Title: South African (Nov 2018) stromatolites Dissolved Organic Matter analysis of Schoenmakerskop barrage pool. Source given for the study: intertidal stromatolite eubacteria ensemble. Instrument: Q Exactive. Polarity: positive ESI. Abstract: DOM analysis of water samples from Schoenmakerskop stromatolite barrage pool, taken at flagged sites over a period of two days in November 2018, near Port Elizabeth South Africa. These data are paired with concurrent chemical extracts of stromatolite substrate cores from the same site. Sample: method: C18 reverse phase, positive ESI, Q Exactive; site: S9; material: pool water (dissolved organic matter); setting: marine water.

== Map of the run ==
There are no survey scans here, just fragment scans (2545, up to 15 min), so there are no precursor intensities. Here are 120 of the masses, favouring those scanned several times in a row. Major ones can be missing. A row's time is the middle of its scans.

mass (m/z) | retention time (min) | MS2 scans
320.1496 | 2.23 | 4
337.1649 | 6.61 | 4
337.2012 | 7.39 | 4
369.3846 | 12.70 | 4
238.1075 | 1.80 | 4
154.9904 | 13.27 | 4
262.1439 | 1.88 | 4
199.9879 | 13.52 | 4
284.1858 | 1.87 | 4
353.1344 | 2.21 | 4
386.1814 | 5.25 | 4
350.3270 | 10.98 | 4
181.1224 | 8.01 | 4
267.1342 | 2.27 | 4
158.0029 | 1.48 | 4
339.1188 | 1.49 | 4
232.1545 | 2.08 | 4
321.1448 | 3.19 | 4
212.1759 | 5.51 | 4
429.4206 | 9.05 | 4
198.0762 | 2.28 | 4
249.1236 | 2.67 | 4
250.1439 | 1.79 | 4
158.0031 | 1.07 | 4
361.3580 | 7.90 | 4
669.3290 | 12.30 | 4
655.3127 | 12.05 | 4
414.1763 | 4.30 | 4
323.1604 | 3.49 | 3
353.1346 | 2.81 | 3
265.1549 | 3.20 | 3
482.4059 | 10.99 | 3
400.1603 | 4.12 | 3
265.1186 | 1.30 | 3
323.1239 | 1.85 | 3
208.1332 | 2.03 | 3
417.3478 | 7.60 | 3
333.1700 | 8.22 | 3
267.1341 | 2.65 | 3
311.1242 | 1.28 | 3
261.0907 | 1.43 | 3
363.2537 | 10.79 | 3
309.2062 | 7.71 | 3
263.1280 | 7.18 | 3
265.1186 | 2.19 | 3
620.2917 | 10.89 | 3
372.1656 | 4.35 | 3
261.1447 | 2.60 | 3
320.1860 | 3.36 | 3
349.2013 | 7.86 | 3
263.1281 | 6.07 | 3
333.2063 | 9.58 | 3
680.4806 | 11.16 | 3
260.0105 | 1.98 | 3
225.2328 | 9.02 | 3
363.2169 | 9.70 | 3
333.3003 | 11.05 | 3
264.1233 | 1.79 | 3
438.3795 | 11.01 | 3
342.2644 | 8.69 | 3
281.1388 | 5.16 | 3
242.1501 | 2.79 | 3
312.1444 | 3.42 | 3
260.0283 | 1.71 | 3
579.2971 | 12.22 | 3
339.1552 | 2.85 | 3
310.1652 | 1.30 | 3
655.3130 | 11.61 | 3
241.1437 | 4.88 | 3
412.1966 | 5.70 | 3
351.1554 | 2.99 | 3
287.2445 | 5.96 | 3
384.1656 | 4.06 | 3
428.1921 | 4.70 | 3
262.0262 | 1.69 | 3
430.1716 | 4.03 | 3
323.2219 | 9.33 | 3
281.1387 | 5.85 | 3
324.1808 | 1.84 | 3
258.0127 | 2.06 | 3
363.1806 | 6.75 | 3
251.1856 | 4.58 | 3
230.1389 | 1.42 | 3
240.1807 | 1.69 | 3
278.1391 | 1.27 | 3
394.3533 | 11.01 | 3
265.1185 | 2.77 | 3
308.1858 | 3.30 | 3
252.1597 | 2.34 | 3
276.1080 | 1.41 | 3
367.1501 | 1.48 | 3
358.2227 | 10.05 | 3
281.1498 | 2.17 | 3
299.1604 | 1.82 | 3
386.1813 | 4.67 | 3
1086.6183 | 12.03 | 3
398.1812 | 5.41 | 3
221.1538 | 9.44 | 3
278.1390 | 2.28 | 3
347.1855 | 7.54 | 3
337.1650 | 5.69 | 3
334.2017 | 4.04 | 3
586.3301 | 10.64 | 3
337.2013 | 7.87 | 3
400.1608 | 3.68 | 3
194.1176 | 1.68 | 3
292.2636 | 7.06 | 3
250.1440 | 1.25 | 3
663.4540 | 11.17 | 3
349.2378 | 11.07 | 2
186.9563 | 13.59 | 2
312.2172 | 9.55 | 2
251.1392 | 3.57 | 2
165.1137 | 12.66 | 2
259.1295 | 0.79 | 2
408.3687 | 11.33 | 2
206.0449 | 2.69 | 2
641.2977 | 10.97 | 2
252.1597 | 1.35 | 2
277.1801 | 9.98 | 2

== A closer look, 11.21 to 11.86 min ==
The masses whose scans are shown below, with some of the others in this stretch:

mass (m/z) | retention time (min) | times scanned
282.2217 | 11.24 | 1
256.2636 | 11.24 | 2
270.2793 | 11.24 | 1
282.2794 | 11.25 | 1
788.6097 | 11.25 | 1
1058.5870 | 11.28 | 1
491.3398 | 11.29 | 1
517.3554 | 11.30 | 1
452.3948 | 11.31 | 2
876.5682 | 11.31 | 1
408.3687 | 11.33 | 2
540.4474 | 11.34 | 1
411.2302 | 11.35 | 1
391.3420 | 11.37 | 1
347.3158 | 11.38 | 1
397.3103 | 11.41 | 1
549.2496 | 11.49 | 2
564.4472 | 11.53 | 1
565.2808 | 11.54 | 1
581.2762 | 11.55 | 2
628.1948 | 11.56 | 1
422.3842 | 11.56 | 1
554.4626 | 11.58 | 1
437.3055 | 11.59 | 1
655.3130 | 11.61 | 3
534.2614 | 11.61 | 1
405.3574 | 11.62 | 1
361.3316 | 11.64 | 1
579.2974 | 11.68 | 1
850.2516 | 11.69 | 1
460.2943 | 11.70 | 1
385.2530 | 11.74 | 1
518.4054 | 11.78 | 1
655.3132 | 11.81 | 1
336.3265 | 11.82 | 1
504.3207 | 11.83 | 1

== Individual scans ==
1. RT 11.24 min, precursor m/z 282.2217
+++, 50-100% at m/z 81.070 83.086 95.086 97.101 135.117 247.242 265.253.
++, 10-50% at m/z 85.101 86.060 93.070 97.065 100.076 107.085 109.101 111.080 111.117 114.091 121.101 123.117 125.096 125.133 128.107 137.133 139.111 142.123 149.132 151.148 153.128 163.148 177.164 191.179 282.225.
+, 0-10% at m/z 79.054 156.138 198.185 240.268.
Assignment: Best ion formula, uncertain: C20H28N+. This spectrum alone may not be enough to confirm it. (p = 0.63).
Fragment ions: 191.179: C14H23+ (C6H5N lost); 177.164: C13H21+ (C7H7N lost); 163.148: C12H19+ (C8H9N lost); 151.148: C11H19+ (C9H9N lost); 149.132: C11H17+ (C9H11N lost); 137.133: C10H17+ (C10H11N lost); 135.117: C10H15+ (C10H13N lost); 125.133: C9H17+ (C11H11N lost); 123.117: C9H15+ (C11H13N lost); 121.101: C9H13+ (C11H15N lost); 111.117: C8H15+ (C12H13N lost); 109.101: C8H13+ (C12H15N lost); 107.085: C8H11+ (C12H17N lost); 97.101: C7H13+ (C13H15N lost); 95.086: C7H11+ (C13H17N lost); 93.070: C7H9+ (C13H19N lost); 85.101: C6H13+ (C14H15N lost); 83.086: C6H11+ (C14H17N lost); 81.070: C6H9+; 79.054: C6H7+

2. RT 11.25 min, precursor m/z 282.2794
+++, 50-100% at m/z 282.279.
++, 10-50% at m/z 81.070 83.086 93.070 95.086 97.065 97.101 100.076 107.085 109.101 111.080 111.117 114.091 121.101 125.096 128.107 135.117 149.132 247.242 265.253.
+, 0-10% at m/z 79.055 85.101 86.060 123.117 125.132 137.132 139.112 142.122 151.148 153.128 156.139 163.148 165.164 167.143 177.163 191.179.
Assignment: The ion is C18H36NO+. (p = 1.00). Class: Fatty Acyls. Possibly formed in the source.
Fragment ions: 282.279: C18H36NO+ precursor; 265.253: C18H33O+ (NH3 lost); 247.242: C18H31+ (H2O + NH3 lost); 167.143: C11H19O+ (C7H17N lost); 165.164: C12H21+ (C6H15NO lost); 156.139: C9H18NO+ (C9H18 lost); 153.128: C10H17O+ (C8H19N lost); 151.148: C11H19+ (C7H17NO lost); 149.132: C11H17+; 142.122: C8H16NO+ (C10H20 lost); 139.112: C9H15O+ (C9H21N lost); 137.132: C10H17+ (C8H19NO lost); 135.117: C10H15+; 128.107: C7H14NO+ (C11H22 lost); 125.132: C9H17+ (C9H19NO lost); 125.096: C8H13O+ (C10H23N lost); 123.117: C9H15+ (C9H21NO lost); 121.101: C9H13+; 114.091: C6H12NO+ (C12H24 lost); 111.117: C8H15+ (C10H21NO lost); 111.080: C7H11O+ (C11H25N lost); 109.101: C8H13+ (C10H23NO lost); 107.085: C8H11+; 100.076: C5H10NO+ (C13H26 lost); 97.101: C7H13+ (C11H23NO lost); 97.065: C6H9O+ (C12H27N lost); 95.086: C7H11+ (C11H25NO lost); 93.070: C7H9+; 86.060: C4H8NO+ (C14H28 lost); 85.101: C6H13+ (C12H23NO lost); 83.086: C6H11+ (C12H25NO lost); 81.070: C6H9+; 79.055: C6H7+

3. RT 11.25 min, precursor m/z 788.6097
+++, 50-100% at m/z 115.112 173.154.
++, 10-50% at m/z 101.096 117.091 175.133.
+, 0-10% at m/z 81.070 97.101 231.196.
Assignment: Ion C40H86NO13+, likely [M+NH4]+ of C40H82O13; structure open. (p = 0.88). Class: Organooxygen compounds.
Possible structures for C40H82O13 [M+NH4]+ (probability): CCCCOCC(C)OCC(C)OCC(C)OCC(C)OCC(C)OCC(C)OCC(C)OCC(C)OCC(C)OCC(C)OCC(C)OCC(C)O 49%; CCCCOC(C)COC(C)COC(C)COC(C)COC(C)COC(C)COC(C)COC(C)COC(C)COC(C)COC(C)COC(C)CO 15%; none of these 36%
Fragment ions: 231.196: C13H27O3+; 175.133: C9H19O3+; 173.154: C10H21O2+; 117.091: C6H13O2+; 115.112: C7H15O+; 101.096: C6H13O+; 97.101: C7H13+; 81.070: C6H9+

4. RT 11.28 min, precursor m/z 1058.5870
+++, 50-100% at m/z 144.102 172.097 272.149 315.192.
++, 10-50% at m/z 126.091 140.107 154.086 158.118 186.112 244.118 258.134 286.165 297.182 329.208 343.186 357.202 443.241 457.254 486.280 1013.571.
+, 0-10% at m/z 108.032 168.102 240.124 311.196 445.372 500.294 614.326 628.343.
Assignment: Ion C49H84N7O18+, likely [M+NH4]+ of C49H80N6O18; structure open. (p = 0.97).
Fragment ions: 628.343: C30H50N3O11+; 443.241: C22H31N6O4+; 357.202: C17H29N2O6+; 343.186: C16H27N2O6+; 311.196: C16H27N2O4+; 286.165: C14H24NO5+; 272.149: C13H22NO5+; 258.134: C12H20NO5+; 244.118: C11H18NO5+; 186.112: C9H16NO3+; 172.097: C8H14NO3+; 168.102: C9H14NO2+; 158.118: C8H16NO2+; 154.086: C8H12NO2+; 144.102: C7H14NO2+; 140.107: C8H14NO+; 126.091: C7H12NO+

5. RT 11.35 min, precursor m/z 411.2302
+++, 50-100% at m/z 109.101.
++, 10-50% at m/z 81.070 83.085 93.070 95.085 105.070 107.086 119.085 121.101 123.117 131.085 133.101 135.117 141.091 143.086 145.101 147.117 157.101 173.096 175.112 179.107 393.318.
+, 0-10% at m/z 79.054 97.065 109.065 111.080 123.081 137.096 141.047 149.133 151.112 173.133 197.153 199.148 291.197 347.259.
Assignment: Fragments with one fitting formula: 173.133 C13H17+, 157.101 C12H13+, 151.112 C10H15O+, 149.133 C11H17+, 147.117 C11H15+, 145.101 C11H13+, 143.086 C11H11+, 141.091 C8H13O2+, 137.096 C9H13O+, 135.117 C10H15+, 133.101 C10H13+, 131.085 C10H11+, 123.117 C9H15+, 123.081 C8H11O+, 121.101 C9H13+, 119.085 C9H11+, 111.080 C7H11O+, 109.101 C8H13+, 109.065 C7H9O+, 107.086 C8H11+, 105.070 C8H9+, 97.065 C6H9O+, 95.085 C7H11+, 93.070 C7H9+, 83.085 C6H11+, 81.070 C6H9+, 79.054 C6H7+. No formula scored well. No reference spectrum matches.

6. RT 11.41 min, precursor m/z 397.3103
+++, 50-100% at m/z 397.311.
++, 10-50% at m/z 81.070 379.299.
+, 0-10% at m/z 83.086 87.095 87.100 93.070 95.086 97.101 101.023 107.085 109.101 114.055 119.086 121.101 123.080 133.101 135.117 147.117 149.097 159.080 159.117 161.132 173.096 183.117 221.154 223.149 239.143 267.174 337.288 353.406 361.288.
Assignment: The ion is C27H41O2+. (p = 0.98).
Fragment ions: 397.311: C27H41O2+ precursor; 379.299: C27H39O+ (H2O lost); 337.288: C25H37+ (C2H4O2 lost); 267.174: C19H23O+ (C8H18O lost); 239.143: C17H19O+ (C10H22O lost); 223.149: C17H19+ (C10H22O2 lost); 221.154: C14H21O2+ (C13H20 lost); 183.117: C14H15+; 173.096: C12H13O+; 161.132: C12H17+; 159.117: C12H15+; 159.080: C11H11O+; 149.097: C10H13O+; 147.117: C11H15+; 135.117: C10H15+; 133.101: C10H13+; 123.080: C8H11O+; 121.101: C9H13+; 119.086: C9H11+; 109.101: C8H13+; 107.085: C8H11+; 97.101: C7H13+; 95.086: C7H11+; 93.070: C7H9+; 83.086: C6H11+; 81.070: C6H9+

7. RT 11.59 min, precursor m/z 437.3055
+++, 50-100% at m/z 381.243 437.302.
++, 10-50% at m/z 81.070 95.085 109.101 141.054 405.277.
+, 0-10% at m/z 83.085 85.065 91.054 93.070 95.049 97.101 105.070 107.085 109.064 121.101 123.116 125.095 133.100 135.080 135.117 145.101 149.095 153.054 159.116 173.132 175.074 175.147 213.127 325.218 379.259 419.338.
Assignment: Precursor loses C4H8 to 381.243. Fragments with one fitting formula: 145.101 C11H13+, 123.116 C9H15+, 121.101 C9H13+, 109.101 C8H13+, 107.085 C8H11+, 105.070 C8H9+, 97.101 C7H13+, 95.085 C7H11+, 93.070 C7H9+, 83.085 C6H11+, 81.070 C6H9+. No formula scored well. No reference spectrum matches.

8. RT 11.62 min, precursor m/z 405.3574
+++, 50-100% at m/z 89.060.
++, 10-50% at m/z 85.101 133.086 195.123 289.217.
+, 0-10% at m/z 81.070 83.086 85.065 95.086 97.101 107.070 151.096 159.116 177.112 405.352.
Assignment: Ion C23H49O5+, likely [M+H]+ of C23H48O5; structure open. (p = 0.84).
Possible structures for C23H48O5 [M+H]+ (probability): 2-[2-[2-(2-pentadecoxyethoxy)ethoxy]ethoxy]ethanol, CCCCCCCCCCCCCCCOCCOCCOCCOCCO 44%; CC(C)CCCC(C)CCCC(C)CCOCCOCCOCCOCCO 6%; none of these 50%
Fragment ions: 195.123: C8H19O5+; 159.116: C12H15+; 151.096: C6H15O4+; 107.070: C4H11O3+; 97.101: C7H13+; 95.086: C7H11+; 85.101: C6H13+; 85.065: C5H9O+; 83.086: C6H11+; 81.070: C6H9+

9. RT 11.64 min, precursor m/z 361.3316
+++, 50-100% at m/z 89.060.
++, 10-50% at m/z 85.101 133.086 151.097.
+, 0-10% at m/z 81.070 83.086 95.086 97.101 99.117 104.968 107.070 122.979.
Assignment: Likely 2-[2-(2-pentadecoxyethoxy)ethoxy]ethanol, CCCCCCCCCCCCCCCOCCOCCOCCO or a close isomer (C21H44O4, [M+H]+). (p = 0.73). Class: Organooxygen compounds.
Fragment ions: 151.097: C6H15O4+; 107.070: C4H11O3+; 99.117: C7H15+; 97.101: C7H13+; 95.086: C7H11+; 85.101: C6H13+; 83.086: C6H11+; 81.070: C6H9+

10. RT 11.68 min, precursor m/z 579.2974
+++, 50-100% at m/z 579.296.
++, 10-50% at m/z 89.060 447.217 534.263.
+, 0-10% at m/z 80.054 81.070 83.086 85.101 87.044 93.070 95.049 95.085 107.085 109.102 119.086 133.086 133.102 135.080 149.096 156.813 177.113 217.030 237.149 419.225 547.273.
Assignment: Fragments with one fitting formula: 149.096 C10H13O+, 135.080 C9H11O+, 133.102 C10H13+, 133.086 C6H13O3+, 119.086 C9H11+, 109.102 C8H13+, 107.085 C8H11+, 95.085 C7H11+, 95.049 C6H7O+, 93.070 C7H9+, 89.060 C4H9O2+, 87.044 C4H7O2+, 85.101 C6H13+, 83.086 C6H11+, 81.070 C6H9+. Often a marker: 133.086 (polyethylene glycol unit), 89.060 (polyethylene glycol unit); isomers are possible. No formula scored well. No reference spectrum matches.

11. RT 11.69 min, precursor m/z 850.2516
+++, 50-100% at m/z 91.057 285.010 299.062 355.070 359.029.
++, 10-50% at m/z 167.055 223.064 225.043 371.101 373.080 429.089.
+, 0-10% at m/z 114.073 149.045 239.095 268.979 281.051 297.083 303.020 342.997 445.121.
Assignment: Likely siloxane background ion. (p = 0.95)

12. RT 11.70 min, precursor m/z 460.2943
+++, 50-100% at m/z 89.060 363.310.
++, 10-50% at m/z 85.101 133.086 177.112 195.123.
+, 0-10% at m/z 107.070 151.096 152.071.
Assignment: Likely CCCCCCCCCCCCOCCOCCOCCOCCOS(=O)(=O)O or a close isomer (C20H42O8S, [M+NH4]+). (p = 0.75).
Fragment ions: 363.310: C20H43O5+ (H3NO3S lost); 195.123: C8H19O5+; 177.112: C8H17O4+; 152.071: C8H10NO2+; 151.096: C6H15O4+; 133.086: C6H13O3+; 107.070: C4H11O3+; 89.060: C4H9O2+; 85.101: C6H13+

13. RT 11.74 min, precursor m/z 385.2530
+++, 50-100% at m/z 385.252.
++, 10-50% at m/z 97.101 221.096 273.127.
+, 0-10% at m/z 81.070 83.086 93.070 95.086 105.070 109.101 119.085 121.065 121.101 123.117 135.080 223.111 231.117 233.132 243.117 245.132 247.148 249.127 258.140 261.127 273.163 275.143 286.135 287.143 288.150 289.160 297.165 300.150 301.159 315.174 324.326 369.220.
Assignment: Tentative formulas, best first: C28H33O+ 0.84. If C28H33O+: fragments: 315.174 C23H23O+, 301.159 C22H21O+, 297.165 C23H21+, 287.143 C21H19O+, 275.143 C20H19O+, 273.127 C20H17O+, 261.127 C19H17O+, 249.127 C18H17O+, 247.148 C19H19+, 245.132 C19H17+, 243.117 C19H15+, 233.132 C18H17+, 231.117 C18H15+, 223.111 C16H15O+, 221.096 C16H13O+, 135.080 C9H11O+, 123.117 C9H15+, 121.101 C9H13+, 121.065 C8H9O+, 119.085 C9H11+, 109.101 C8H13+, 105.070 C8H9+, 97.101 C7H13+, 95.086 C7H11+, 93.070 C7H9+, 83.086 C6H11+, 81.070 C6H9+. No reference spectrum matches.

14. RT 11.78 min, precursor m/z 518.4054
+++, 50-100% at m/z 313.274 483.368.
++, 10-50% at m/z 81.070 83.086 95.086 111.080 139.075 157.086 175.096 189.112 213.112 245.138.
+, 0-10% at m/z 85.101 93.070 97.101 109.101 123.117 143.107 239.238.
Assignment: Best ion formula, uncertain: C28H56NO7+.
Fragment ions: 483.368: C28H51O6+ (H2O + NH3 lost); 313.274: C19H37O3+; 245.138: C12H21O5+; 239.238: C16H31O+; 213.112: C11H17O4+; 189.112: C9H17O4+; 175.096: C8H15O4+; 157.086: C8H13O3+; 143.107: C8H15O2+; 139.075: C8H11O2+; 123.117: C9H15+; 111.080: C7H11O+; 109.101: C8H13+; 97.101: C7H13+; 95.086: C7H11+; 93.070: C7H9+; 85.101: C6H13+; 83.086: C6H11+; 81.070: C6H9+

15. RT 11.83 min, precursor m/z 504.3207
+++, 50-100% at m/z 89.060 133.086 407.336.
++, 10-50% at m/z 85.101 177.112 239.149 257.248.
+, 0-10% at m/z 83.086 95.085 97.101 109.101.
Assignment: Likely C12-alkyl-5-ethoxy-sulfate, CCCCCCCCCCCCOCCOCCOCCOCCOCCOS(=O)(=O)O or a close isomer (C22H46O9S, [M+NH4]+). (p = 0.74). Class: Organic sulfuric acids and derivatives.
Fragment ions: 407.336: C22H47O6+ (H3NO3S lost); 257.248: C16H33O2+; 239.149: C10H23O6+; 177.112: C8H17O4+; 133.086: C6H13O3+; 109.101: C8H13+; 97.101: C7H13+; 95.085: C7H11+; 89.060: C4H9O2+; 85.101: C6H13+; 83.086: C6H11+

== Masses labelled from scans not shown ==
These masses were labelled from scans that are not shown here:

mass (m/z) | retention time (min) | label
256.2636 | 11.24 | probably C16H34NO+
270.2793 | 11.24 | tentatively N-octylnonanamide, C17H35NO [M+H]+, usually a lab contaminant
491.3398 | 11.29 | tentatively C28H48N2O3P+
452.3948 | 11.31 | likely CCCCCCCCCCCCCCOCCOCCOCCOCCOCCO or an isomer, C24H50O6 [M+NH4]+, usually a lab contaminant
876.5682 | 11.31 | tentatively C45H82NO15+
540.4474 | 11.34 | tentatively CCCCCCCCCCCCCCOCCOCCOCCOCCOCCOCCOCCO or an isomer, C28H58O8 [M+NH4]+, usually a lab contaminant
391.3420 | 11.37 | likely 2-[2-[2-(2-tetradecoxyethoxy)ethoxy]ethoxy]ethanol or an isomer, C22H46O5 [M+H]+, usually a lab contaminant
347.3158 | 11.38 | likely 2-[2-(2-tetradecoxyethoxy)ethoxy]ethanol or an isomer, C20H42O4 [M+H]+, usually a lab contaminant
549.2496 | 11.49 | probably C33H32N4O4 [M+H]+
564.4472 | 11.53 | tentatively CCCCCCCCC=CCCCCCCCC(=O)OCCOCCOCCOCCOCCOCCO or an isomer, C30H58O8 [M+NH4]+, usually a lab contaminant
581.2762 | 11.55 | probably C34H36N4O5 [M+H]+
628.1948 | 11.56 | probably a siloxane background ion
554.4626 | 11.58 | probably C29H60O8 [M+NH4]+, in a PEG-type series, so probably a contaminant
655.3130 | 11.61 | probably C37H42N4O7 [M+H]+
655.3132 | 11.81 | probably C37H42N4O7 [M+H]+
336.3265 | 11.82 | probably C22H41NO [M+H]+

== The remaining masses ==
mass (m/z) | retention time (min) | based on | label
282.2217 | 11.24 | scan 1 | tentatively C20H28N+
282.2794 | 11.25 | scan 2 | C18H36NO+
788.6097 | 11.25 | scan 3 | probably C40H82O13 [M+NH4]+
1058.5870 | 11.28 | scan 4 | probably C49H80N6O18 [M+NH4]+
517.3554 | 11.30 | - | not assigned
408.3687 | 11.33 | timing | probably [M+NH4]+ of the molecule that gives 391.3420 (C22H46O5), usually a lab contaminant
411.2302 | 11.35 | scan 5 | not assigned
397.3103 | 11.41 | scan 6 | C27H41O2+
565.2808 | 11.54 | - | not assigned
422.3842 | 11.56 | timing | probably [M+NH4]+ of the molecule that gives 405.3574 (C23H48O5)
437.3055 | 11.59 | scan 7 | not assigned
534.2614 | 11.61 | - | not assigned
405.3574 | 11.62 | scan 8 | probably C23H48O5 [M+H]+
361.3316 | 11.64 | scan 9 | likely 2-[2-(2-pentadecoxyethoxy)ethoxy]ethanol or an isomer, C21H44O4 [M+H]+, usually a lab contaminant
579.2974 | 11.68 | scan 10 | not assigned
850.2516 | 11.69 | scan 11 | probably a siloxane background ion
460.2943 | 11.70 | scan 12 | likely CCCCCCCCCCCCOCCOCCOCCOCCOS(=O)(=O)O or an isomer, C20H42O8S [M+NH4]+, usually a lab contaminant
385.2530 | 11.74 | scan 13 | not assigned
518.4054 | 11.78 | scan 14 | tentatively C28H56NO7+
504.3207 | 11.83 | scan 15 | likely C12-alkyl-5-ethoxy-sulfate or an isomer, C22H46O9S [M+NH4]+, usually a lab contaminant

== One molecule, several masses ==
- At 11.37 min, 2 masses probably come from one molecule, likely 2-[2-[2-(2-tetradecoxyethoxy)ethoxy]ethoxy]ethanol or an isomer (C22H46O5), usually a lab contaminant: 391.3420 [M+H]+ and 408.3687 [M+NH4]+.
- At 11.62 min, 2 masses probably come from one molecule, C23H48O5: 405.3574 [M+H]+ and 422.3842 [M+NH4]+.